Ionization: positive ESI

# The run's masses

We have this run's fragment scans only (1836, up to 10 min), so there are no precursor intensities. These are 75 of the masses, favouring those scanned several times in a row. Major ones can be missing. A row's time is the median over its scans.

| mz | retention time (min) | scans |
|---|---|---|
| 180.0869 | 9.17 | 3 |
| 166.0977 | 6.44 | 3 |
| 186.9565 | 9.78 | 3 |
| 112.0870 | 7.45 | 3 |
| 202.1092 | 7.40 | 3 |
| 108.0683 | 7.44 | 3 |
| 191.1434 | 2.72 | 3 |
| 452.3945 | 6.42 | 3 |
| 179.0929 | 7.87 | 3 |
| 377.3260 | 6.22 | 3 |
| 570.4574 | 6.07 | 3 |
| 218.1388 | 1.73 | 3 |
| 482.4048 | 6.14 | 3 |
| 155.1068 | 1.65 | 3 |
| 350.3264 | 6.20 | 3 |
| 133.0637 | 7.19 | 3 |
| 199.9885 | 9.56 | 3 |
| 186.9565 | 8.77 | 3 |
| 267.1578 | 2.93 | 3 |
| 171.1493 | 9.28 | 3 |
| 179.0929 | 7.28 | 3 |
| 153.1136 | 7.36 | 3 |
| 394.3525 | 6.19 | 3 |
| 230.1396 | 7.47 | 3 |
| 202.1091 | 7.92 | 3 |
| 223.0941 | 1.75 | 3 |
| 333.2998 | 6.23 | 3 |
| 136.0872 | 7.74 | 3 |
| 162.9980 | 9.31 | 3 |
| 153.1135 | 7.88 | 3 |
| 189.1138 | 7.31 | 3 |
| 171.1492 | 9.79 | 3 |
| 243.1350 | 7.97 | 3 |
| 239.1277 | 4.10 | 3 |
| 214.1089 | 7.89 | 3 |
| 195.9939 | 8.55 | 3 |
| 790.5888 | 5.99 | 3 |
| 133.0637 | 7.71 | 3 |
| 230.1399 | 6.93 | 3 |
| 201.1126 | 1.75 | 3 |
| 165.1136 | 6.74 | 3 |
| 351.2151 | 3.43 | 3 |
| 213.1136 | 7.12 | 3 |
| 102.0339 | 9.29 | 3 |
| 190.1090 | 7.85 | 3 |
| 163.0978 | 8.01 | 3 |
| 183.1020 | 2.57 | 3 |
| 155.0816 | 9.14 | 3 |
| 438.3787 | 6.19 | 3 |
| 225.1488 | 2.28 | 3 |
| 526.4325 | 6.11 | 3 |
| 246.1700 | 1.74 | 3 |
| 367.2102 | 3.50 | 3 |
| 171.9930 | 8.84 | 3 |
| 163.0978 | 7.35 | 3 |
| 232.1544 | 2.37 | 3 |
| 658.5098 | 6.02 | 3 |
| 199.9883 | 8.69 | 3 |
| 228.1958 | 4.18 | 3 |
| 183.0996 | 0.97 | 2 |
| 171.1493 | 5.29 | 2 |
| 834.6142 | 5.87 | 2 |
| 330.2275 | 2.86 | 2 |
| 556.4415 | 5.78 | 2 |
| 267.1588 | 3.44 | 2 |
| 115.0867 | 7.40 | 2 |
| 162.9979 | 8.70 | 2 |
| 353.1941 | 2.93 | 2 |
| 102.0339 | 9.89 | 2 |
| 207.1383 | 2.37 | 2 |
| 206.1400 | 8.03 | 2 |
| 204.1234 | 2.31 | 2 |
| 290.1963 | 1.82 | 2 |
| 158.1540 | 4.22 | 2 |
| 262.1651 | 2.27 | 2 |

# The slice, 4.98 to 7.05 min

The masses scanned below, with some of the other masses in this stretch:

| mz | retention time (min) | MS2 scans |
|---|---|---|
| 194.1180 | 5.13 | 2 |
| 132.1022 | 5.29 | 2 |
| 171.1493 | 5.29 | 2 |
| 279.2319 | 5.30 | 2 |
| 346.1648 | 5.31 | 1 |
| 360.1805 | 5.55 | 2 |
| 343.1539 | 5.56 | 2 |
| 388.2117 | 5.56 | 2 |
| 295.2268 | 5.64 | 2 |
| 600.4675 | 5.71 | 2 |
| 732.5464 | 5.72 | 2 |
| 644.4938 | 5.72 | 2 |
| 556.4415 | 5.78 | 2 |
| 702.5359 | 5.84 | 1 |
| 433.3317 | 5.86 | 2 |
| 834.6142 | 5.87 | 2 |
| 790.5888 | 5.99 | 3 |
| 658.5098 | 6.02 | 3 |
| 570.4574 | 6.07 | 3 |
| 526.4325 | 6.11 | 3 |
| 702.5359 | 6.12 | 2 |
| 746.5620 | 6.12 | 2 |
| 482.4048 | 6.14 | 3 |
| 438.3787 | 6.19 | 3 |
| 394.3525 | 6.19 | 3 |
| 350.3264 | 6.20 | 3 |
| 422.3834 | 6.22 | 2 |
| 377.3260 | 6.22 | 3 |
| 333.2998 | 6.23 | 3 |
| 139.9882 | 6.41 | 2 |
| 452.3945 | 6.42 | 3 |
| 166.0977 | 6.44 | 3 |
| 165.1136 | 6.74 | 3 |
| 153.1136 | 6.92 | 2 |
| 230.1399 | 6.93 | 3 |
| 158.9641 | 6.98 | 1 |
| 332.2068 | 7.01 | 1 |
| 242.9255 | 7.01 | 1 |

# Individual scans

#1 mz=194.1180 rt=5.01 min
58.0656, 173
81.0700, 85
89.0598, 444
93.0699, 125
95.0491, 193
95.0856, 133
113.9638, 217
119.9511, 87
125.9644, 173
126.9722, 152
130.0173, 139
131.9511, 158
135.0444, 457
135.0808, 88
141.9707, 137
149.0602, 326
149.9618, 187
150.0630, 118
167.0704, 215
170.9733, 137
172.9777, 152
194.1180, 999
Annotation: Likely formula C11H15NO2 ([M+H]+, ion C11H16NO2+).
Peak formulas, by exact mass:
  58.0656: C3H8N+
  81.0700: C6H9+
  93.0699: C7H9+
  95.0491: C6H7O+ (loss of C5H9NO)
  95.0856: C7H11+ (loss of C4H5NO2)
  135.0444: C8H7O2+ (loss of C3H9N)
  135.0808: C9H11O+ (loss of C2H5NO)
  149.0602: C9H9O2+ (loss of C2H7N)
  194.1180: C11H16NO2+ precursor

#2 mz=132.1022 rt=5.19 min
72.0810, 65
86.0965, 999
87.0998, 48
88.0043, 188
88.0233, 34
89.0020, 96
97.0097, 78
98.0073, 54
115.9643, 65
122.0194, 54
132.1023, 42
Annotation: Likely formula C6H13NO2 ([M+H]+, ion C6H14NO2+). Class: Carboxylic acids and derivatives.
Structure candidates for C6H13NO2 [M+H]+, most likely first:
  Leucine, CC(C)CC(N)C(=O)O 0.13
  Isoleucine, CCC(C)C(N)C(=O)O 0.06
  Norleucine, CCCCC(N)C(=O)O 0.04
  none of these 0.77
Peak formulas, by exact mass:
  72.0810: C4H10N+ (loss of C2H4O2)
  86.0965: C5H12N+ (loss of CH2O2)
  132.1023: C6H14NO2+ precursor

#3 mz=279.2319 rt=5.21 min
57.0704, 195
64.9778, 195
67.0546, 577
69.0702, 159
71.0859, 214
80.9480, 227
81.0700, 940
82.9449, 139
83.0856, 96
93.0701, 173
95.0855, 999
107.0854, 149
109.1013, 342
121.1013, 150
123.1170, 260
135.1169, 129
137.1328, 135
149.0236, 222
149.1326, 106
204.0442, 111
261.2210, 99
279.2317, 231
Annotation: Ion formula C18H31O2+; adduct and structure open. Class: Fatty Acyls.
Peak formulas, by exact mass:
  57.0704: C4H9+
  67.0546: C5H7+
  69.0702: C5H9+
  71.0859: C5H11+
  81.0700: C6H9+
  83.0856: C6H11+
  93.0701: C7H9+
  95.0855: C7H11+
  107.0854: C8H11+
  109.1013: C8H13+
  121.1013: C9H13+
  123.1170: C9H15+
  135.1169: C10H15+
  137.1328: C10H17+
  149.1326: C11H17+
  261.2210: C18H29O+ (loss of H2O)
  279.2317: C18H31O2+ precursor

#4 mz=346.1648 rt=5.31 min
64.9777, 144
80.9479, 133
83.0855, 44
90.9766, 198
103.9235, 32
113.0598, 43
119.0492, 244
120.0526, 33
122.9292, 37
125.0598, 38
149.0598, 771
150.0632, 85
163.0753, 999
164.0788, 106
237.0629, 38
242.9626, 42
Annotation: Likely formula C19H20O5 ([M+NH4]+, ion C19H24NO5+). Class: Benzene and substituted derivatives.
Structure candidates for C19H20O5 [M+NH4]+, most likely first:
  2-(2-benzoyloxyethoxy)ethyl 4-methylbenzoate, Cc1ccc(C(=O)OCCOCCOC(=O)c2ccccc2)cc1 0.39
  Cc1cccc(C(=O)OCCOCCOC(=O)c2ccccc2)c1 (in silico) 0.04
  none of these 0.57
Peak formulas, by exact mass:
  83.0855: C6H11+
  113.0598: C6H9O2+
  119.0492: C8H7O+
  149.0598: C9H9O2+
  163.0753: C10H11O2+

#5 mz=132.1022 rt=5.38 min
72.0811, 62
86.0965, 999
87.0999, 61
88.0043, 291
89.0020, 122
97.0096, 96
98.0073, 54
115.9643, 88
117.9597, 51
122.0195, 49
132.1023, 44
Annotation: Likely formula C6H13NO2 ([M+H]+, ion C6H14NO2+). Class: Carboxylic acids and derivatives.
Structure candidates for C6H13NO2 [M+H]+, most likely first:
  Leucine, CC(C)CC(N)C(=O)O 0.13
  Isoleucine, CCC(C)C(N)C(=O)O 0.06
  Norleucine, CCCCC(N)C(=O)O 0.04
  none of these 0.77
Peak formulas, by exact mass:
  72.0811: C4H10N+ (loss of C2H4O2)
  86.0965: C5H12N+ (loss of CH2O2)
  132.1023: C6H14NO2+ precursor

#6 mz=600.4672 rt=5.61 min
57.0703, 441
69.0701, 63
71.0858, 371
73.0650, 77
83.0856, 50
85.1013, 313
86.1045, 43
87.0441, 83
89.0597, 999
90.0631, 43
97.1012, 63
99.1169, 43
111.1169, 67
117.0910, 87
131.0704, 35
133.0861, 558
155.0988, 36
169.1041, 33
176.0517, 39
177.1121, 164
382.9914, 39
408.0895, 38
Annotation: Neutral formula C30H62O10 ([M+NH4]+); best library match Polidocanol, SMILES OCCOCCOCCOCCOCCOCCOCCOCCOCCOCCCCCCCCCCCC. The spectrum does not place double bonds or branches. Compound class: Organooxygen compounds.
Peak formulas, by exact mass:
  57.0703: C4H9+
  69.0701: C5H9+
  71.0858: C5H11+
  73.0650: C4H9O+
  83.0856: C6H11+
  85.1013: C6H13+
  87.0441: C4H7O2+
  89.0597: C4H9O2+
  97.1012: C7H13+
  99.1169: C7H15+
  111.1169: C8H15+
  117.0910: C6H13O2+
  131.0704: C6H11O3+
  133.0861: C6H13O3+
  177.1121: C8H17O4+

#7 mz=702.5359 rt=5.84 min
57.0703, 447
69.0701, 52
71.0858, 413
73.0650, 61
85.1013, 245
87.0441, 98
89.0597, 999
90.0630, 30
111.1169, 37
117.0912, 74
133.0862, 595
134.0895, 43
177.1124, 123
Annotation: Likely formula C35H72O12 ([M+NH4]+, ion C35H76NO12+). Class: Organooxygen compounds.
Peak formulas, by exact mass:
  57.0703: C4H9+
  69.0701: C5H9+
  71.0858: C5H11+
  73.0650: C4H9O+
  85.1013: C6H13+
  87.0441: C4H7O2+
  89.0597: C4H9O2+
  117.0912: C6H13O2+
  133.0862: C6H13O3+
  177.1124: C8H17O4+

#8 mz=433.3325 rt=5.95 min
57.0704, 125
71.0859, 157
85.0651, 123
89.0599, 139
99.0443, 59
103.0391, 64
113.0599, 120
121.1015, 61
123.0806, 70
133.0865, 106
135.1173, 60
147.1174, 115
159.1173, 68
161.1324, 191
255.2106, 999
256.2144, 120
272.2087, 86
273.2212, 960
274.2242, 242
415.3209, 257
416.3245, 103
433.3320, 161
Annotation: Likely formula C27H44O4 ([M+H]+, ion C27H45O4+).
Peak formulas, by exact mass:
  57.0704: C4H9+
  71.0859: C5H11+
  85.0651: C5H9O+
  99.0443: C5H7O2+
  103.0391: C4H7O3+
  113.0599: C6H9O2+
  121.1015: C9H13+
  123.0806: C8H11O+
  135.1173: C10H15+
  147.1174: C11H15+
  159.1173: C12H15+
  161.1324: C12H17+
  255.2106: C19H27+
  273.2212: C19H29O+
  415.3209: C27H43O3+ (loss of H2O)
  433.3320: C27H45O4+ precursor

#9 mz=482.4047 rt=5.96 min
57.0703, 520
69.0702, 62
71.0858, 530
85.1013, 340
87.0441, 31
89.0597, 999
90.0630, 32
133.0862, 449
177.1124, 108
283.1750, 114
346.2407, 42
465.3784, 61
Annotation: Likely formula C25H52O7 ([M+NH4]+, ion C25H56NO7+). Class: Organooxygen compounds.
Peak formulas, by exact mass:
  57.0703: C4H9+
  69.0702: C5H9+
  71.0858: C5H11+
  85.1013: C6H13+
  283.1750: C12H27O7+
  465.3784: C25H53O7+ (loss of NH3)

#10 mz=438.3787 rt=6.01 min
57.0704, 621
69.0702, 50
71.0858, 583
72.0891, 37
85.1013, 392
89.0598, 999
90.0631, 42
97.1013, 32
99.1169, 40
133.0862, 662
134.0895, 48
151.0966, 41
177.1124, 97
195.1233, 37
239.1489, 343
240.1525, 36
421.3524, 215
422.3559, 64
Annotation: Likely formula C23H48O6 ([M+NH4]+, ion C23H52NO6+). Class: Organooxygen compounds.
Peak formulas, by exact mass:
  57.0704: C4H9+
  69.0702: C5H9+
  71.0858: C5H11+
  85.1013: C6H13+
  151.0966: C6H15O4+
  239.1489: C10H23O6+
  421.3524: C23H49O6+ (loss of NH3)

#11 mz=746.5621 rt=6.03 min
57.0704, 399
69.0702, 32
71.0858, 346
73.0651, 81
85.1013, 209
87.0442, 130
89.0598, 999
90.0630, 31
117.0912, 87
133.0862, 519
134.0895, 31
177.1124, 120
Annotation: Likely formula C37H76O13 ([M+NH4]+, ion C37H80NO13+). Class: Organooxygen compounds.
Peak formulas, by exact mass:
  57.0704: C4H9+
  71.0858: C5H11+
  73.0651: C4H9O+
  85.1013: C6H13+
  87.0442: C4H7O2+
  89.0598: C4H9O2+
  117.0912: C6H13O2+
  133.0862: C6H13O3+
  177.1124: C8H17O4+

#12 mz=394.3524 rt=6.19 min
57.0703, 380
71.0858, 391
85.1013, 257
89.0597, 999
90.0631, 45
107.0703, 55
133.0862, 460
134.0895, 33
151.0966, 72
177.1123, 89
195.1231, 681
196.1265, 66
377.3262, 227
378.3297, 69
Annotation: Likely formula C21H44O5 ([M+NH4]+, ion C21H48NO5+). Class: Organooxygen compounds.
Peak formulas, by exact mass:
  57.0703: C4H9+
  71.0858: C5H11+
  85.1013: C6H13+
  107.0703: C4H11O3+
  151.0966: C6H15O4+
  195.1231: C8H19O5+
  377.3262: C21H45O5+ (loss of NH3)

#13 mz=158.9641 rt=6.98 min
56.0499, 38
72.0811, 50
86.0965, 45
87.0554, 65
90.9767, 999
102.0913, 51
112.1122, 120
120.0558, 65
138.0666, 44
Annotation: No confident formula. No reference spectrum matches.

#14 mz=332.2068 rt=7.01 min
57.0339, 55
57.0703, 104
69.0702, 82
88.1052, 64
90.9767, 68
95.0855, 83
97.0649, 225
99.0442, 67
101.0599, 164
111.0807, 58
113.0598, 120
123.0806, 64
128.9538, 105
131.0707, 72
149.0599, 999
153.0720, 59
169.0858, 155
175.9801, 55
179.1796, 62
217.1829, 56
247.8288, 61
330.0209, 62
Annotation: Ion formula probably C16H30NO6+.
Peak formulas, by exact mass:
  57.0339: C3H5O+
  57.0703: C4H9+
  69.0702: C5H9+
  95.0855: C7H11+
  97.0649: C6H9O+
  99.0442: C5H7O2+
  101.0599: C5H9O2+
  111.0807: C7H11O+
  113.0598: C6H9O2+
  123.0806: C8H11O+
  131.0707: C6H11O3+
  149.0599: C9H9O2+
  169.0858: C9H13O3+
  179.1796: C13H23+

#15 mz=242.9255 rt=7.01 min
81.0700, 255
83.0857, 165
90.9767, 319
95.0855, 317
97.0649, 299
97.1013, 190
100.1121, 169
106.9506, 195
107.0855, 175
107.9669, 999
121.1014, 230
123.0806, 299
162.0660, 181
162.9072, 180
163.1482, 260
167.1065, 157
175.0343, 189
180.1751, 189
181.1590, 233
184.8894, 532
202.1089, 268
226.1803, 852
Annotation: Reads as inorganic or metal-containing ion. A better scan would help confirm this.

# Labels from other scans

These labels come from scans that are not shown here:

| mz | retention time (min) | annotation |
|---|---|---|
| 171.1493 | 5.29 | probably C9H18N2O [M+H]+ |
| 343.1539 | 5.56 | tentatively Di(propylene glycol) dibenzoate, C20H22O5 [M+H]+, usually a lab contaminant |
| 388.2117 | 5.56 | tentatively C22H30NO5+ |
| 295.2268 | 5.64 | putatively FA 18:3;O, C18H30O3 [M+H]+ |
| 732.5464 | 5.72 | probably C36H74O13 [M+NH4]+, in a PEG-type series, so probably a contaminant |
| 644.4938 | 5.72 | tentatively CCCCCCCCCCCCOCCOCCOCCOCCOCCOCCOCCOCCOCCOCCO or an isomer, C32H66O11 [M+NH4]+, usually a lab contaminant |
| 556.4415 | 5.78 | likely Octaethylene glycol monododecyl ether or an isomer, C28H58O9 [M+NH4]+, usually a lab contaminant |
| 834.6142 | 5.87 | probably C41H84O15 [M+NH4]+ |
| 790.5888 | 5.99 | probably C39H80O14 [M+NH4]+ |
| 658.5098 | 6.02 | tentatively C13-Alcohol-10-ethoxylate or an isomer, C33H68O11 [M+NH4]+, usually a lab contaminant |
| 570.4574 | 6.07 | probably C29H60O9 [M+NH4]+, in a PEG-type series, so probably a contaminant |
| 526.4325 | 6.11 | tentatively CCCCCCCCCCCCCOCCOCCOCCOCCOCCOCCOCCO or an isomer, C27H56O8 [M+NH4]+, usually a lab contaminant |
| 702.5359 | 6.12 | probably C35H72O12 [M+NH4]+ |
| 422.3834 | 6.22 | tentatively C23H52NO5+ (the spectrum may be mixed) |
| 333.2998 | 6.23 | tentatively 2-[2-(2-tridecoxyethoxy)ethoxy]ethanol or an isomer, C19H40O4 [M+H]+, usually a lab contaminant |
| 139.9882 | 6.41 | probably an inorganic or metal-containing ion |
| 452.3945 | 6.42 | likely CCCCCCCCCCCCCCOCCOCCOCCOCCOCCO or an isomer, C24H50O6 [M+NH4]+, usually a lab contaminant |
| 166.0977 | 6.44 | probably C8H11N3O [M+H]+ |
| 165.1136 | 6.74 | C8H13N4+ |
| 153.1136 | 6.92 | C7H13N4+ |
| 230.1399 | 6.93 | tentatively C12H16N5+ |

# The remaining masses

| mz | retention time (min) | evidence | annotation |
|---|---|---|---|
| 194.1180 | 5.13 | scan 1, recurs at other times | probably C11H15NO2 [M+H]+ (perhaps background, or a peak's tail) |
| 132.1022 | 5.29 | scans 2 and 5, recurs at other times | probably C6H13NO2 [M+H]+ (perhaps background, or a peak's tail) |
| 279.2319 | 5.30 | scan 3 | C18H31O2+ |
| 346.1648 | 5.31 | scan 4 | probably C19H20O5 [M+NH4]+ |
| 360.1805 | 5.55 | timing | probably [M+NH4]+ of the molecule that gives 343.1539 (tentatively Di(propylene glycol) dibenzoate), usually a lab contaminant |
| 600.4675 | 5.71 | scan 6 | putatively Polidocanol or an isomer, C30H62O10 [M+NH4]+, usually a lab contaminant |
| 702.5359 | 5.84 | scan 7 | probably C35H72O12 [M+NH4]+ |
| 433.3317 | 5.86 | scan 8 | probably C27H44O4 [M+H]+ |
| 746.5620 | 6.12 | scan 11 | probably C37H76O13 [M+NH4]+ |
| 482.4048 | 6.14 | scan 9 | probably C25H52O7 [M+NH4]+, in a PEG-type series, so probably a contaminant |
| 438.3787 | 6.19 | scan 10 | probably C23H48O6 [M+NH4]+, in a PEG-type series, so probably a contaminant |
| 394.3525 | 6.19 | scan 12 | probably C21H44O5 [M+NH4]+, in a PEG-type series, so probably a contaminant |
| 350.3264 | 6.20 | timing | probably [M+NH4]+ of the molecule that gives 333.2998 (tentatively 2-[2-(2-tridecoxyethoxy)ethoxy]ethanol or an isomer), usually a lab contaminant |
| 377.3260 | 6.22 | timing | probably [M+H]+ of the molecule that gives 394.3525 (C21H44O5), in a PEG-type series, so probably a contaminant |
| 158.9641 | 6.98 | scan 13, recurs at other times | unknown (perhaps background, or a peak's tail) |
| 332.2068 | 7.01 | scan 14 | tentatively C16H30NO6+ |
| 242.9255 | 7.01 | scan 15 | probably an inorganic or metal-containing ion |

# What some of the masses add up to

- At 5.56 min, 2 masses probably come from one molecule, tentatively Di(propylene glycol) dibenzoate (C20H22O5), usually a lab contaminant: 343.1539 [M+H]+ and 360.1805 [M+NH4]+.
- At 6.19 min, 2 masses probably come from one molecule, C21H44O5, in a PEG-type series, so probably a contaminant: 394.3525 [M+NH4]+ and 377.3260 [M+H]+.
- At 6.23 min, 2 masses probably come from one molecule, tentatively 2-[2-(2-tridecoxyethoxy)ethoxy]ethanol or an isomer (C19H40O4), usually a lab contaminant: 333.2998 [M+H]+ and 350.3264 [M+NH4]+.